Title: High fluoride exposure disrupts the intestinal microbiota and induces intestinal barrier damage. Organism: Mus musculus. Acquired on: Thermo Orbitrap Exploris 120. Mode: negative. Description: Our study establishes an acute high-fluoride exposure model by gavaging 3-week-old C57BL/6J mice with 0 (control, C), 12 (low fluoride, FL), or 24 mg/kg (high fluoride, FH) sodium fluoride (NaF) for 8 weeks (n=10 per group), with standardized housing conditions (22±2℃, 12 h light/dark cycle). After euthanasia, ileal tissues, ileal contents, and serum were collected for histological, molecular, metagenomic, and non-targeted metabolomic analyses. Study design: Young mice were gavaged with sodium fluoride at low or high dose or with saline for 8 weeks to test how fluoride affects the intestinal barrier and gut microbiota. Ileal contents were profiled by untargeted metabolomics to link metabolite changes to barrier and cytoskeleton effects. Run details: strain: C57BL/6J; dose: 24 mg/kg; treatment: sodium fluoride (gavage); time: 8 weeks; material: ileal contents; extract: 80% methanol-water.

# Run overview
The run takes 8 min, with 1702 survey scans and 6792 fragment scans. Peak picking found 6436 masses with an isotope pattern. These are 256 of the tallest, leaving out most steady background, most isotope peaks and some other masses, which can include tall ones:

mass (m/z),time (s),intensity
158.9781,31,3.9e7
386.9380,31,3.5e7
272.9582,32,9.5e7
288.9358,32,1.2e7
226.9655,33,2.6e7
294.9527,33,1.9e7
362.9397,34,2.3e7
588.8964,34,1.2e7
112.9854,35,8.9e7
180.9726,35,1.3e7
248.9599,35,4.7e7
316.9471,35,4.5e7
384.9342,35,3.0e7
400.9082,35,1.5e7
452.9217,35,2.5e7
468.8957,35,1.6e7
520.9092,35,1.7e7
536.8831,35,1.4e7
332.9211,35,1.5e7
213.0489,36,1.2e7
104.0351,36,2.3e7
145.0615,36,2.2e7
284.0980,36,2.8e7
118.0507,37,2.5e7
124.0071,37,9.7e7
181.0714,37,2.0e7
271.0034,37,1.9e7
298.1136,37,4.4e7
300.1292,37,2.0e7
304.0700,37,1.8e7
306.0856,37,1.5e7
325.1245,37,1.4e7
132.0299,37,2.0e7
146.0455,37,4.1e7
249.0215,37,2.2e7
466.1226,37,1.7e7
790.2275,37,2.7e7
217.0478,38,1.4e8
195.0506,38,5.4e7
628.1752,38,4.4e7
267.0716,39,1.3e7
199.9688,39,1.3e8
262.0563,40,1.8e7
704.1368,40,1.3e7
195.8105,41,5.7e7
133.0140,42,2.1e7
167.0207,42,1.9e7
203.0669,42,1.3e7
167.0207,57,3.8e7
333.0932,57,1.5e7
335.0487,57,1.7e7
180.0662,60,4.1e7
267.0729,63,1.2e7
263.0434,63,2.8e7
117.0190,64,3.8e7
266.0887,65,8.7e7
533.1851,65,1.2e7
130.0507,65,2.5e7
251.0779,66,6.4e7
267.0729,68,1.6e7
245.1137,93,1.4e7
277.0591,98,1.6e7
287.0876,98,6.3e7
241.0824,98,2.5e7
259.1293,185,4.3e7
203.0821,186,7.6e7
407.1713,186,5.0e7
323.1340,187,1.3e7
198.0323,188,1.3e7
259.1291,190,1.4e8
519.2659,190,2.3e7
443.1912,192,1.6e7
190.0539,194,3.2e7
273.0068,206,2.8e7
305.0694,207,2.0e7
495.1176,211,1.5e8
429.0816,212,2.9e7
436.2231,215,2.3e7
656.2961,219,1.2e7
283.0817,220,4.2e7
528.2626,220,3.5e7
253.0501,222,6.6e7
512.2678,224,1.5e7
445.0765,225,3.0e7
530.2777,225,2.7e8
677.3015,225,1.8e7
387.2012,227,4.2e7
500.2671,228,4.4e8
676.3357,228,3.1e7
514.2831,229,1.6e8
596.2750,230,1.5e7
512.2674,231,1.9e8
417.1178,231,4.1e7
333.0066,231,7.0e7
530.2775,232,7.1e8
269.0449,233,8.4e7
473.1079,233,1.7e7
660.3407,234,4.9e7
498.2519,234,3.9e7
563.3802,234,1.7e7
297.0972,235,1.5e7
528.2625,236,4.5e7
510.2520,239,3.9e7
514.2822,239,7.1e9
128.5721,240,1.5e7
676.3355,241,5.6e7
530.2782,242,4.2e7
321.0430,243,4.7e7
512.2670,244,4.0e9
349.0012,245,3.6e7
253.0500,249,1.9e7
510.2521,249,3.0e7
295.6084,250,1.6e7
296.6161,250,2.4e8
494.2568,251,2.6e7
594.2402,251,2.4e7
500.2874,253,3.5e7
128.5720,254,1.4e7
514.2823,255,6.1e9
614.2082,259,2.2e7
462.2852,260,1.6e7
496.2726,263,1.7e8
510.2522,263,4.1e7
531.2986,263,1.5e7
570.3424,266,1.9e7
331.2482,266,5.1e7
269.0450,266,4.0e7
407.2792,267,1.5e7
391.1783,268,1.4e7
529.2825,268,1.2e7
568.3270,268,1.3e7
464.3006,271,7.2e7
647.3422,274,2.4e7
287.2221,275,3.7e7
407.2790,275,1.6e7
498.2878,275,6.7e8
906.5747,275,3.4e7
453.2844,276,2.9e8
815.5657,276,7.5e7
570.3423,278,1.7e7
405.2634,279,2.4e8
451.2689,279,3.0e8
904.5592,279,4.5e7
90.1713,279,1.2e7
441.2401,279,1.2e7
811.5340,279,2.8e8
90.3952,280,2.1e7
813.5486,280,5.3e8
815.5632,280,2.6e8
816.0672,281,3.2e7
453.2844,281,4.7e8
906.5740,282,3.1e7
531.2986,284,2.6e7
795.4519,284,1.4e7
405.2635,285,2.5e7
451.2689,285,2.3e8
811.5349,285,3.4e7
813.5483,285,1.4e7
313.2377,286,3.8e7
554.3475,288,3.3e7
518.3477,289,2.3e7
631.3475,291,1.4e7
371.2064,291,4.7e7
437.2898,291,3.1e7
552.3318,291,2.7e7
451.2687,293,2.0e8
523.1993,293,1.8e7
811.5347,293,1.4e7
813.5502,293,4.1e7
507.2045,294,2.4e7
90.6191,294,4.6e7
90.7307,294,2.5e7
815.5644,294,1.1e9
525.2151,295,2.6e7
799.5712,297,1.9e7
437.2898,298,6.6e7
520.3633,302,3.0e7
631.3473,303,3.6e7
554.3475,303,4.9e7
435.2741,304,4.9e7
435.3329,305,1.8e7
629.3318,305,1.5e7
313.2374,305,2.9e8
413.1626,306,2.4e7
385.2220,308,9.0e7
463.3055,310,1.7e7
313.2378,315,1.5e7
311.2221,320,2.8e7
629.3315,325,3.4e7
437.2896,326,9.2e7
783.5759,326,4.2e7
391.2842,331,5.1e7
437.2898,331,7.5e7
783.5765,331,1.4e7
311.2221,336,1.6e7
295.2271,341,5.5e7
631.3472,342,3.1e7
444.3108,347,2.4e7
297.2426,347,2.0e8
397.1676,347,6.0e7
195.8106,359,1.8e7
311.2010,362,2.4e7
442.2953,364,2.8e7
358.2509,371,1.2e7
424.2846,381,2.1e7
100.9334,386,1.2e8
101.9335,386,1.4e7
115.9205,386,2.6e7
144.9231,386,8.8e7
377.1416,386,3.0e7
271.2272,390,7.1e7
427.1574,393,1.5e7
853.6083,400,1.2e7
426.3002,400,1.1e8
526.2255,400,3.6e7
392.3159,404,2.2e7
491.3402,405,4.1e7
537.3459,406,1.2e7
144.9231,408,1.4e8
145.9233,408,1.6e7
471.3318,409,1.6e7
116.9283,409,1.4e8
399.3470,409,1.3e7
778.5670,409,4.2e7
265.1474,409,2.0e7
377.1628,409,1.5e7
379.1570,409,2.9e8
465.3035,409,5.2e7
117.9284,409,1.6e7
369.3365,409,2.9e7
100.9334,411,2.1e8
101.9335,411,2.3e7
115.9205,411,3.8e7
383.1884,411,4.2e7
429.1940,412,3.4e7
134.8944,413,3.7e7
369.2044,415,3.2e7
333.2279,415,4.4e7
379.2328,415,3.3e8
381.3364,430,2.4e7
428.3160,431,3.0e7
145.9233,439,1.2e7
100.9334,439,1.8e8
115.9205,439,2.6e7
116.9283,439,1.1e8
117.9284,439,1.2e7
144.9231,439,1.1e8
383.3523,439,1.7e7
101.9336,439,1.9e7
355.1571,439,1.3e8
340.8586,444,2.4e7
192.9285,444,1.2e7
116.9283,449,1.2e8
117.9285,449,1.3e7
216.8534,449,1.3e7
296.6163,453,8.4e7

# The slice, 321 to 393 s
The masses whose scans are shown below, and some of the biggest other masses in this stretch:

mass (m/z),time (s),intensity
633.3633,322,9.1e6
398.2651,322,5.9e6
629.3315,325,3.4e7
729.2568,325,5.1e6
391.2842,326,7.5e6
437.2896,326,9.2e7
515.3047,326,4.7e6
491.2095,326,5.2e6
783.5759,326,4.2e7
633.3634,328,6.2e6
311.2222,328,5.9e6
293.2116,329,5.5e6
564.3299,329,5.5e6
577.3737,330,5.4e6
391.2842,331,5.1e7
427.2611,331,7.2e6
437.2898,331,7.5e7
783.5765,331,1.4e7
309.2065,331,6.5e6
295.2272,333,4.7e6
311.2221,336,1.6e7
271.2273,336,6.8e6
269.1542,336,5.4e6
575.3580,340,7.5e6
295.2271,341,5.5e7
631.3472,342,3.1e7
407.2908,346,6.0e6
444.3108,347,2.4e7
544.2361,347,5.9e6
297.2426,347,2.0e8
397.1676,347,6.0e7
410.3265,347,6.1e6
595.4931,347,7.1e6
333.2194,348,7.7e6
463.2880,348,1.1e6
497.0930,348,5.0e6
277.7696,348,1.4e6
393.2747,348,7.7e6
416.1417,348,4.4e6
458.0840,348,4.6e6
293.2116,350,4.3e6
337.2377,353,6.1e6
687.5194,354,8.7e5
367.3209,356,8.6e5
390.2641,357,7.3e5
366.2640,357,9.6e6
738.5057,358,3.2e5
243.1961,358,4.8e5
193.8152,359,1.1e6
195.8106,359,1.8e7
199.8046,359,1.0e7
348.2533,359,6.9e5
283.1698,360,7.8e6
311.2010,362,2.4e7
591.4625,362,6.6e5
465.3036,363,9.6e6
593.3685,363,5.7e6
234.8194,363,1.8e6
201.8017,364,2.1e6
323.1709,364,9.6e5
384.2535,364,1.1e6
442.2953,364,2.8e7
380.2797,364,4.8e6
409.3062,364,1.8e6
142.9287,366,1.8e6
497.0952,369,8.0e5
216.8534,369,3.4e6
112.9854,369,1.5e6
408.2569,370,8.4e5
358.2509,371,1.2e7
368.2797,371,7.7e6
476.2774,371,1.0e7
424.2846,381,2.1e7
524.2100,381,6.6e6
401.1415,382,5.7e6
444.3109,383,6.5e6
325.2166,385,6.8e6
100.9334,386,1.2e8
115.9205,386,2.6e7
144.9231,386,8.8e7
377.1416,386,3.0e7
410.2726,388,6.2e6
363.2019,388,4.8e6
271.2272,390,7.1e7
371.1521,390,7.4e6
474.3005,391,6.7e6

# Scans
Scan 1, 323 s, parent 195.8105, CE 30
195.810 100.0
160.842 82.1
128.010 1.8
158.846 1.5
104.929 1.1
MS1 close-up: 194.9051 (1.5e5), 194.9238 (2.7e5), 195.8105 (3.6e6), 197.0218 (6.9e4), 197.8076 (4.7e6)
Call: Likely inorganic or metal-containing ion. A better scan would help confirm this.

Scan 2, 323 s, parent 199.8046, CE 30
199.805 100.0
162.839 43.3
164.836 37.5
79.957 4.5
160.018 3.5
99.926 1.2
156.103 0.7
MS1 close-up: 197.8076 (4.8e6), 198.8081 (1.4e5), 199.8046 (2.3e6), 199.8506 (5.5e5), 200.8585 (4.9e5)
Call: Likely inorganic or metal-containing ion.

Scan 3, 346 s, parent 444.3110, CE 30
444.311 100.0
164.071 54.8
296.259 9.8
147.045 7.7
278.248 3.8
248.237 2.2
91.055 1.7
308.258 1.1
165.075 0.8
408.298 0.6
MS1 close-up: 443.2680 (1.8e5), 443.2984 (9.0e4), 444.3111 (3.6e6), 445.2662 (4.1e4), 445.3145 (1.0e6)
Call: Likely formula C27H43NO4 ([M-H]-, ion C27H42NO4-).
Fragment ions:
- 147.045 = C9H7O2-
- 164.071 = C9H10NO2-
- 278.248 = C18H32NO- (loss of C9H10O3)
- 296.259 = C18H34NO2- (loss of C9H8O2)
- 444.311 = precursor

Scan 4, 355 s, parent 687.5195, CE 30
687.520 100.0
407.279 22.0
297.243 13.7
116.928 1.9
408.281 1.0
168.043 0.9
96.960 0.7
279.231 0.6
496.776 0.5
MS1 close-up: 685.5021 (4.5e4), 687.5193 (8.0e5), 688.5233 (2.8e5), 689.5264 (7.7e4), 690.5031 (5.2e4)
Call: Tentative composition C42H71O7-.
Fragment ions:
- 297.243 = C18H33O3-
- 407.279 = C24H39O5-
- 687.520 = precursor

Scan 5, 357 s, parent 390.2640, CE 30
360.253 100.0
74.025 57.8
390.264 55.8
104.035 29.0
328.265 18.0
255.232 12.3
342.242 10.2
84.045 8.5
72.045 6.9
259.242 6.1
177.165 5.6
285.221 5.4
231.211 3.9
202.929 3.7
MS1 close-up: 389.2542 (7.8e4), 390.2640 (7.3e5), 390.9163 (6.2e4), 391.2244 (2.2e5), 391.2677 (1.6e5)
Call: A weak lead: FA 20:4 amide of serine, C23H37NO4, [M-H]-.
Fragment ions:
- 72.045 = C3H6NO-
- 74.025 = C2H4NO2-
- 84.045 = C4H6NO-
- 104.035 = C3H6NO3-
- 177.165 = C13H21-
- 255.232 = C16H31O2- (loss of C7H5NO2)
- 259.242 = C19H31- (loss of C4H5NO4)
- 285.221 = C20H29O- (loss of C3H7NO3)
- 328.265 = C22H34NO- (loss of CH2O3)
- 342.242 = C22H32NO2- (loss of CH4O2)
- 360.253 = C22H34NO3- (loss of CH2O)
- 390.264 = precursor

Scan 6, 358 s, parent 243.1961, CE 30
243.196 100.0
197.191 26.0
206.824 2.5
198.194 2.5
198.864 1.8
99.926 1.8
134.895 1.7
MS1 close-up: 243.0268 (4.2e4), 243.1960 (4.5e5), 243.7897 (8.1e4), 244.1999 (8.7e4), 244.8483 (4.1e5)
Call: Neutral losses: CH2O2 to 197.191. Candidate ion formulas, none certain: C14H27O3- 0.67. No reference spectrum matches.

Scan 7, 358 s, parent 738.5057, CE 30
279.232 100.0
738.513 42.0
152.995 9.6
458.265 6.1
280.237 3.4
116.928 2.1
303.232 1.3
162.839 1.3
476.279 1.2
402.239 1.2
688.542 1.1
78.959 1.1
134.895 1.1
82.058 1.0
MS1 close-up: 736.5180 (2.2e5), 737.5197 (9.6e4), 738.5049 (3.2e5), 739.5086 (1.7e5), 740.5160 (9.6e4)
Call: Likely formula C41H74NO8P ([M-H]-, ion C41H73NO8P-).
Fragment ions:
- 152.995 = C3H6O5P-
- 279.232 = C18H31O2-
- 458.265 = C23H41NO6P-
- 738.513 = precursor

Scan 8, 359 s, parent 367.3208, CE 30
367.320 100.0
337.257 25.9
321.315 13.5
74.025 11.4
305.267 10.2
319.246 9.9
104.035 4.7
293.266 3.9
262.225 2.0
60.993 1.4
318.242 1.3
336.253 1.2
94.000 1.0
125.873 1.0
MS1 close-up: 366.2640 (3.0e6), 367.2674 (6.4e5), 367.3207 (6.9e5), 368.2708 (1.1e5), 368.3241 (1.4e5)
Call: Ion formula C23H43O3-; adduct and structure open. A better scan would help confirm this.

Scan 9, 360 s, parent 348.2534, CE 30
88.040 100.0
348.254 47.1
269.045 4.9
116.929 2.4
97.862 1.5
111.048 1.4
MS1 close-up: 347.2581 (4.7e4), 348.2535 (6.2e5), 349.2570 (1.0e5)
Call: A weak lead: FA 18:3 amide of alanine, C21H35NO3, [M-H]-.
Fragment ions:
- 88.040 = C3H6NO2-
- 348.254 = precursor

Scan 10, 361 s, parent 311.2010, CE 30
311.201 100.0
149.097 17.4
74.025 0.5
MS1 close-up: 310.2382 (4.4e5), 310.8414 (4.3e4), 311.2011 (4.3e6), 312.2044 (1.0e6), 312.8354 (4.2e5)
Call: Likely formula C21H28O2 ([M-H]-, ion C21H27O2-). A better scan would help confirm this.
Fragment ions:
- 149.097 = C10H13O- (loss of C11H14O)
- 311.201 = precursor

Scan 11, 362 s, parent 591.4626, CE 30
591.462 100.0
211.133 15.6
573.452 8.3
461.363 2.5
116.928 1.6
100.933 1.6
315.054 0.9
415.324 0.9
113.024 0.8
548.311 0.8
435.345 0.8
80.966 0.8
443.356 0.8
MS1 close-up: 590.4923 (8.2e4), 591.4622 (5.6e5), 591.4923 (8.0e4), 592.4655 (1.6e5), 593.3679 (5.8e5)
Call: Likely formula C36H64O6 ([M-H]-, ion C36H63O6-). A better scan would help confirm this.
Fragment ions:
- 113.024 = C5H5O3-
- 211.133 = C12H19O3-
- 461.363 = C29H49O4- (loss of C7H14O2)
- 573.452 = C36H61O5- (loss of H2O)
- 591.462 = precursor

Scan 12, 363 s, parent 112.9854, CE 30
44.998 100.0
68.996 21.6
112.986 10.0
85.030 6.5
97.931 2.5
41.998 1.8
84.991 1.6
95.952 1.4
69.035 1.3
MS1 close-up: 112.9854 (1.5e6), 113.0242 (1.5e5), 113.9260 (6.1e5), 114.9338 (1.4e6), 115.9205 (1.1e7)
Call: Ion formula C2F3O2-; adduct and structure open. Some main peaks are unassigned, so the spectrum may be mixed.

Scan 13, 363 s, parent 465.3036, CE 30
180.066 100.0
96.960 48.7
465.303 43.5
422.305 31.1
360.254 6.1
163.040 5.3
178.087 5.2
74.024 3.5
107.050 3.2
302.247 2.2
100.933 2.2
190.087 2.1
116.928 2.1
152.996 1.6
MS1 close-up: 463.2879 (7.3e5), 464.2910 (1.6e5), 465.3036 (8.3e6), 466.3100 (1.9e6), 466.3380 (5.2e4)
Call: Ion formula C27H45O4S-; adduct and structure open. A better scan would help confirm this. Some main peaks are unassigned, so the spectrum may be mixed.

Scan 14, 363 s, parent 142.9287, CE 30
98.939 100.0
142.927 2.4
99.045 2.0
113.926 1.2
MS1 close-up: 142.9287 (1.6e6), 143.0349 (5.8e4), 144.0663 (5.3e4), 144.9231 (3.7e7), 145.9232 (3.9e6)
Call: Likely inorganic or metal-containing ion. A better scan would help confirm this.

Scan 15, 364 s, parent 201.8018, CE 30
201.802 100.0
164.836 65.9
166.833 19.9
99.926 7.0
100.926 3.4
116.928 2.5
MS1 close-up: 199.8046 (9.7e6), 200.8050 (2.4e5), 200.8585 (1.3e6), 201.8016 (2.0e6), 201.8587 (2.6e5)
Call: Likely inorganic or metal-containing ion.

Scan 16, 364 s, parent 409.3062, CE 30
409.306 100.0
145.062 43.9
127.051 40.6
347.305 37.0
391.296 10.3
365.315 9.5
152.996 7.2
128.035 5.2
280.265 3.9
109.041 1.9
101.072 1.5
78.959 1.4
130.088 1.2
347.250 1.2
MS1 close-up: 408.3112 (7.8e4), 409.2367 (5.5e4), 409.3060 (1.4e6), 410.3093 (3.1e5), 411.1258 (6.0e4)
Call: A weak lead: FA 18:1 amide of glutamine, C23H42N2O4, [M-H]-.
Fragment ions:
- 109.041 = C5H5N2O-
- 127.051 = C5H7N2O2-
- 128.035 = C5H6NO3-
- 145.062 = C5H9N2O3-
- 280.265 = C18H34NO- (loss of C5H7NO3)
- 347.305 = C22H39N2O- (loss of CH2O3)
- 391.296 = C23H39N2O3- (loss of H2O)
- 409.306 = precursor

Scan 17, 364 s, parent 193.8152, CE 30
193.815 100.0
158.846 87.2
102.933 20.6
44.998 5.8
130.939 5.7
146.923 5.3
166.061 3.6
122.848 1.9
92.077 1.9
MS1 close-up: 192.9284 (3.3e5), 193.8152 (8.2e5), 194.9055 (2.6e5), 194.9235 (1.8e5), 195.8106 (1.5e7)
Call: Likely inorganic or metal-containing ion.

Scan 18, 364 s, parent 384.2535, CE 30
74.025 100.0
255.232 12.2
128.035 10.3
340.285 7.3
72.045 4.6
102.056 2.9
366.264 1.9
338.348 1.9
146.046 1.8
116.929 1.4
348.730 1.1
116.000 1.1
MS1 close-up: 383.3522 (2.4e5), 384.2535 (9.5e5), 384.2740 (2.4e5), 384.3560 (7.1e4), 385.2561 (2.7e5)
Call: Likely the lipid FA 22:6 amide of glycine (C24H35NO3, [M-H]-).
Fragment ions:
- 72.045 = C3H6NO-
- 74.025 = C2H4NO2-
- 128.035 = C5H6NO3-

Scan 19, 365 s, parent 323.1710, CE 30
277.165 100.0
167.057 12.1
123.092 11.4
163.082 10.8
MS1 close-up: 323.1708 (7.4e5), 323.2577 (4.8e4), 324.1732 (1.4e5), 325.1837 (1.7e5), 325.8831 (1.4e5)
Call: Tentative composition C14H27O8-. A better scan would help confirm this.
Fragment ions:
- 277.165 = C13H25O6- (loss of CH2O2)

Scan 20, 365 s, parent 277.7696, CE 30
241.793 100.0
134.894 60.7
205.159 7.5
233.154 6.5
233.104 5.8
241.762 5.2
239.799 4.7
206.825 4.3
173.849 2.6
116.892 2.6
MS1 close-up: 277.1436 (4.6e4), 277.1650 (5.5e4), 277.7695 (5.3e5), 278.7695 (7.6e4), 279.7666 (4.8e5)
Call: Likely inorganic or metal-containing ion.

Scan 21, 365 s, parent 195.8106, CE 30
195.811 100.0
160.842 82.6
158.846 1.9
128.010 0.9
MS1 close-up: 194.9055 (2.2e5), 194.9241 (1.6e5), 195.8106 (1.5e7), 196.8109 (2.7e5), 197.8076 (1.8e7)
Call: Likely inorganic or metal-containing ion. A better scan would help confirm this.

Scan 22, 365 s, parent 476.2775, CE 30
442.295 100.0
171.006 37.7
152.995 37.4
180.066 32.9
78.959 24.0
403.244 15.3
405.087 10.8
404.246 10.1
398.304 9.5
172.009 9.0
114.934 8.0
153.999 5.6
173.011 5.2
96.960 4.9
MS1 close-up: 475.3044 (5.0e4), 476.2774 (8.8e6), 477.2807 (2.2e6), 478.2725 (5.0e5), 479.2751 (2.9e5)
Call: Ion formula C23H43NO7P-; adduct and structure open. A better scan would help confirm this.

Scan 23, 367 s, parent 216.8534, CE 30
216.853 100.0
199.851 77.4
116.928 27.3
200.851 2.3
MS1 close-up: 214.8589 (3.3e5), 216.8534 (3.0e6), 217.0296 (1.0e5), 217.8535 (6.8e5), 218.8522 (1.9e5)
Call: Likely inorganic or metal-containing ion.

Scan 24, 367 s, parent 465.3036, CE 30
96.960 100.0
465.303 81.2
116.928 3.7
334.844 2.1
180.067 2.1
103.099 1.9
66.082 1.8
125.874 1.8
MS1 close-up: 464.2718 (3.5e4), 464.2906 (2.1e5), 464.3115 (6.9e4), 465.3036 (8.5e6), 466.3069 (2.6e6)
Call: Tentatively cholesterol sulfate, CC(C)CCCC(C)C1CCC2C3CC=C4CC(OS(=O)(=O)O)CCC4(C)C3CCC12C or a related isomer (C27H46O4S, [M-H]-). Likely class: Steroids and steroid derivatives.
Fragment ions:
- 96.960 = HO4S-
- 465.303 = precursor
Possible structures for C27H46O4S [M-H]- (probability):
- cholesterol sulfate, CC(C)CCCC(C)C1CCC2C3CC=C4CC(OS(=O)(=O)O)CCC4(C)C3CCC12C (0.33)
- CC(CCC(C)(C)C)C1CCC2C3CC=C4CC(OS(=O)(=O)O)CCC4(C)C3CCC12C (0.03)
- none of these (0.64)

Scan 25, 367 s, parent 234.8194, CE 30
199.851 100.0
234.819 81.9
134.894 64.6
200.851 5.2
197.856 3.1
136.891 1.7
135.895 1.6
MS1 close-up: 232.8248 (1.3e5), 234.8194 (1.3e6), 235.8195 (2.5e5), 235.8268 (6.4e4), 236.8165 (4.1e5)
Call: Likely inorganic or metal-containing ion.

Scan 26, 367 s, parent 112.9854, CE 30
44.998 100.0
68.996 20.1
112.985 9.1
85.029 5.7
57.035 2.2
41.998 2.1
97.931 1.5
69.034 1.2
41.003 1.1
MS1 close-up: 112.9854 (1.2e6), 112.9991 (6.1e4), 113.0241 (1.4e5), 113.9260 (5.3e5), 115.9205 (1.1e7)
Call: Ion formula C2F3O2-; adduct and structure open. Some main peaks are unassigned, so the spectrum may be mixed.

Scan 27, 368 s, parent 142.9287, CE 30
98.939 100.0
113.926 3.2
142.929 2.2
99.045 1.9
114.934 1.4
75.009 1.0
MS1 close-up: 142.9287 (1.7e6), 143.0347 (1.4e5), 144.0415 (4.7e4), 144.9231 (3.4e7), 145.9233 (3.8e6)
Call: Likely inorganic or metal-containing ion.

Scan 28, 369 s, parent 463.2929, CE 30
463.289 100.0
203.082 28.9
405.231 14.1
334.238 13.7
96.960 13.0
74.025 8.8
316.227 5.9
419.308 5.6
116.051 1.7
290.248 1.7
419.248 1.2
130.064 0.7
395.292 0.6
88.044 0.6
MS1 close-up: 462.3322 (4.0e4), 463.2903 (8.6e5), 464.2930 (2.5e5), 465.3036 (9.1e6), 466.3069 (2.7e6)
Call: No confident formula. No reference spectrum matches.

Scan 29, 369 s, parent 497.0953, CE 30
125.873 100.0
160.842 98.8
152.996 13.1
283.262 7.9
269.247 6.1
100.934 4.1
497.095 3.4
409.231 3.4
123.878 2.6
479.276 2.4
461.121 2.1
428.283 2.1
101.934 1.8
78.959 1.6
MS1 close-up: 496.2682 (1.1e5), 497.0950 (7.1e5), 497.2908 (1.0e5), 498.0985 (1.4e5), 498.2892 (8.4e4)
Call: Likely inorganic or metal-containing ion.

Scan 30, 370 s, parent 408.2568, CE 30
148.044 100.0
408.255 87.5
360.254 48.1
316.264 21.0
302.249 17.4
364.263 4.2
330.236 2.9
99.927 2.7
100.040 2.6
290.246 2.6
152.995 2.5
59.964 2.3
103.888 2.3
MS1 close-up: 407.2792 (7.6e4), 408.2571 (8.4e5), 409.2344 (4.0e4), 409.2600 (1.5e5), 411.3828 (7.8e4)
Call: A weak lead: FA 18:3 amide of methionine, C23H39NO3S, [M-H]-.
Fragment ions:
- 148.044 = C5H10NO2S-
- 302.249 = C20H32NO- (loss of C3H6O2S)
- 316.264 = C21H34NO- (loss of C2H4O2S)
- 360.254 = C22H34NO3- (loss of CH4S)
- 408.255 = precursor

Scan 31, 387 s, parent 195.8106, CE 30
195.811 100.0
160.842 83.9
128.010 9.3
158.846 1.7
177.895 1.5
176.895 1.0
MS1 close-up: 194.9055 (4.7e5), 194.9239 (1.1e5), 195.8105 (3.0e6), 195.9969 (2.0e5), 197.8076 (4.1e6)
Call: Likely inorganic or metal-containing ion. A better scan would help confirm this.

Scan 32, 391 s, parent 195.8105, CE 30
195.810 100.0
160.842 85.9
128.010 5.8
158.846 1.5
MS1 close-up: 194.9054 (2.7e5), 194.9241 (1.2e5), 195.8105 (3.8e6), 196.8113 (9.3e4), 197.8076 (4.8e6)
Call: Likely inorganic or metal-containing ion. A better scan would help confirm this.

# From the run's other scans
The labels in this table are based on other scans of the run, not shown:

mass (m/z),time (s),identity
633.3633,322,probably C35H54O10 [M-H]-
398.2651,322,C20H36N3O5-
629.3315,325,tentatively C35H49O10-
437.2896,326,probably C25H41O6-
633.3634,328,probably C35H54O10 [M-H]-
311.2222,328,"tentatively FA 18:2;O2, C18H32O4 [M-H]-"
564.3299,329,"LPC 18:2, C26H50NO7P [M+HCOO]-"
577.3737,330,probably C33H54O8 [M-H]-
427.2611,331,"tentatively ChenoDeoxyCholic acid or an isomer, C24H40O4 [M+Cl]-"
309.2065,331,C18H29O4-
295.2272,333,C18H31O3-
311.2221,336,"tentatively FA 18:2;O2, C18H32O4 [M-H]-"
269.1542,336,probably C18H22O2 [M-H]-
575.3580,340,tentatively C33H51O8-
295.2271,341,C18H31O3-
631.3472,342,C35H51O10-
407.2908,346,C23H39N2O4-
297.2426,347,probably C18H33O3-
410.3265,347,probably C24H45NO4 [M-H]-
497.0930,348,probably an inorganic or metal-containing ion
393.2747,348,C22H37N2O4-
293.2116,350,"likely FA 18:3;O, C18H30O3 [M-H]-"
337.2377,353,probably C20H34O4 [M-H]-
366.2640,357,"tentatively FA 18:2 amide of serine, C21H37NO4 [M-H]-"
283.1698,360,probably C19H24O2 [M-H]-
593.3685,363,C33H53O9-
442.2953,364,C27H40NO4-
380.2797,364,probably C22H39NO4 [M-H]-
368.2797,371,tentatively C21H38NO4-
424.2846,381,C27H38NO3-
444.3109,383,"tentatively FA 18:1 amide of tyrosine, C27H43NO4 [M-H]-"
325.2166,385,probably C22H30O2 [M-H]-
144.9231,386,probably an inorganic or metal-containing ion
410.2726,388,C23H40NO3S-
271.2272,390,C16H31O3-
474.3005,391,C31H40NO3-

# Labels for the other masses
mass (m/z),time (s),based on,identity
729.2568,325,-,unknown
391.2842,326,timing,probably [M-H]- of the molecule that gives 437.2896 (C24H40O4)
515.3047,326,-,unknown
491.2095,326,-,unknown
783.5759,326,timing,probably [2M-H]- of the molecule that gives 437.2896 (C24H40O4)
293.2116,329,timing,probably [M-H-H2O]- of the molecule that gives 311.2222 (tentatively FA 18:2;O2)
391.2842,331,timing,probably [M-H]- of the molecule that gives 427.2611 (tentatively ChenoDeoxyCholic acid or an isomer)
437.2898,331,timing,probably [M+HCOO]- of the molecule that gives 427.2611 (tentatively ChenoDeoxyCholic acid or an isomer)
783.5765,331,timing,probably [2M-H]- of the molecule that gives 427.2611 (tentatively ChenoDeoxyCholic acid or an isomer)
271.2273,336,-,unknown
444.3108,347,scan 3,probably C27H43NO4 [M-H]-
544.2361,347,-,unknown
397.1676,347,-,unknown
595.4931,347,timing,probably [2M-H]- of the molecule that gives 297.2426 (C18H34O3)
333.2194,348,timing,probably [M+Cl]- of the molecule that gives 297.2426 (C18H34O3)
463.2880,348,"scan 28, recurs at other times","unknown (perhaps background, or a peak's tail)"
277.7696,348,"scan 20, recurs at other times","probably an inorganic or metal-containing ion (perhaps background, or a peak's tail)"
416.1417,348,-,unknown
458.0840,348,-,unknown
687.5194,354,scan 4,tentatively C42H71O7-
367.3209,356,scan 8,probably C23H43O3-
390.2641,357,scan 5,"tentatively FA 20:4 amide of serine, C23H37NO4 [M-H]-"
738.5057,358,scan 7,probably C41H74NO8P [M-H]-
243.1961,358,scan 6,unknown
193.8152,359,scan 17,probably an inorganic or metal-containing ion
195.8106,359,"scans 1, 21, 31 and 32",probably an inorganic or metal-containing ion
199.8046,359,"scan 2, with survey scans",probably an isotope peak of 197.8076
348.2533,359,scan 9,"tentatively FA 18:3 amide of alanine, C21H35NO3 [M-H]-"
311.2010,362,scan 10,probably C21H28O2 [M-H]-
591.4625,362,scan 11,probably C36H64O6 [M-H]-
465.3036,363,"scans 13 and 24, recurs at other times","tentatively cholesterol sulfate or an isomer, C27H46O4S [M-H]- (perhaps background, or a peak's tail)"
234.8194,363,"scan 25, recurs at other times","probably an inorganic or metal-containing ion (perhaps background, or a peak's tail)"
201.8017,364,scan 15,probably an inorganic or metal-containing ion
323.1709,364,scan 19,tentatively C14H27O8-
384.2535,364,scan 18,"likely FA 22:6 amide of glycine, C24H35NO3 [M-H]-"
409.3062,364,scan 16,"tentatively FA 18:1 amide of glutamine, C23H42N2O4 [M-H]-"
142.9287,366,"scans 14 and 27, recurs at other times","probably an inorganic or metal-containing ion (perhaps background, or a peak's tail)"
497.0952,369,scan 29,probably an inorganic or metal-containing ion
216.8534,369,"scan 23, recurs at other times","probably an inorganic or metal-containing ion (perhaps background, or a peak's tail)"
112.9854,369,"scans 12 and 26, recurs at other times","probably C2F3O2- (the spectrum may be mixed) (perhaps background, or a peak's tail)"
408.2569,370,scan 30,"tentatively FA 18:3 amide of methionine, C23H39NO3S [M-H]-"
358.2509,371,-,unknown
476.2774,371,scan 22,probably C23H43NO7P-
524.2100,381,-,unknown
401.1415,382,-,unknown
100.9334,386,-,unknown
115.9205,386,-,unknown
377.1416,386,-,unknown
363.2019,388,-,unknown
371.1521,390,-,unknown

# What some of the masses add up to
- At 326 s, 3 masses probably come from one molecule, C24H40O4: 437.2896 [M+HCOO]-, 391.2842 [M-H]- and 783.5759 [2M-H]-.
- At 328 s, 2 masses probably come from one molecule, tentatively FA 18:2;O2 (C18H32O4): 311.2222 [M-H]- and 293.2116 [M-H-H2O]-.
- At 331 s, 4 masses probably come from one molecule, tentatively ChenoDeoxyCholic acid or an isomer (C24H40O4): 427.2611 [M+Cl]-, 391.2842 [M-H]-, 437.2898 [M+HCOO]- and 783.5765 [2M-H]-.
- At 347 s, 3 masses probably come from one molecule, C18H34O3: 297.2426 [M-H]-, 333.2194 [M+Cl]- and 595.4931 [2M-H]-.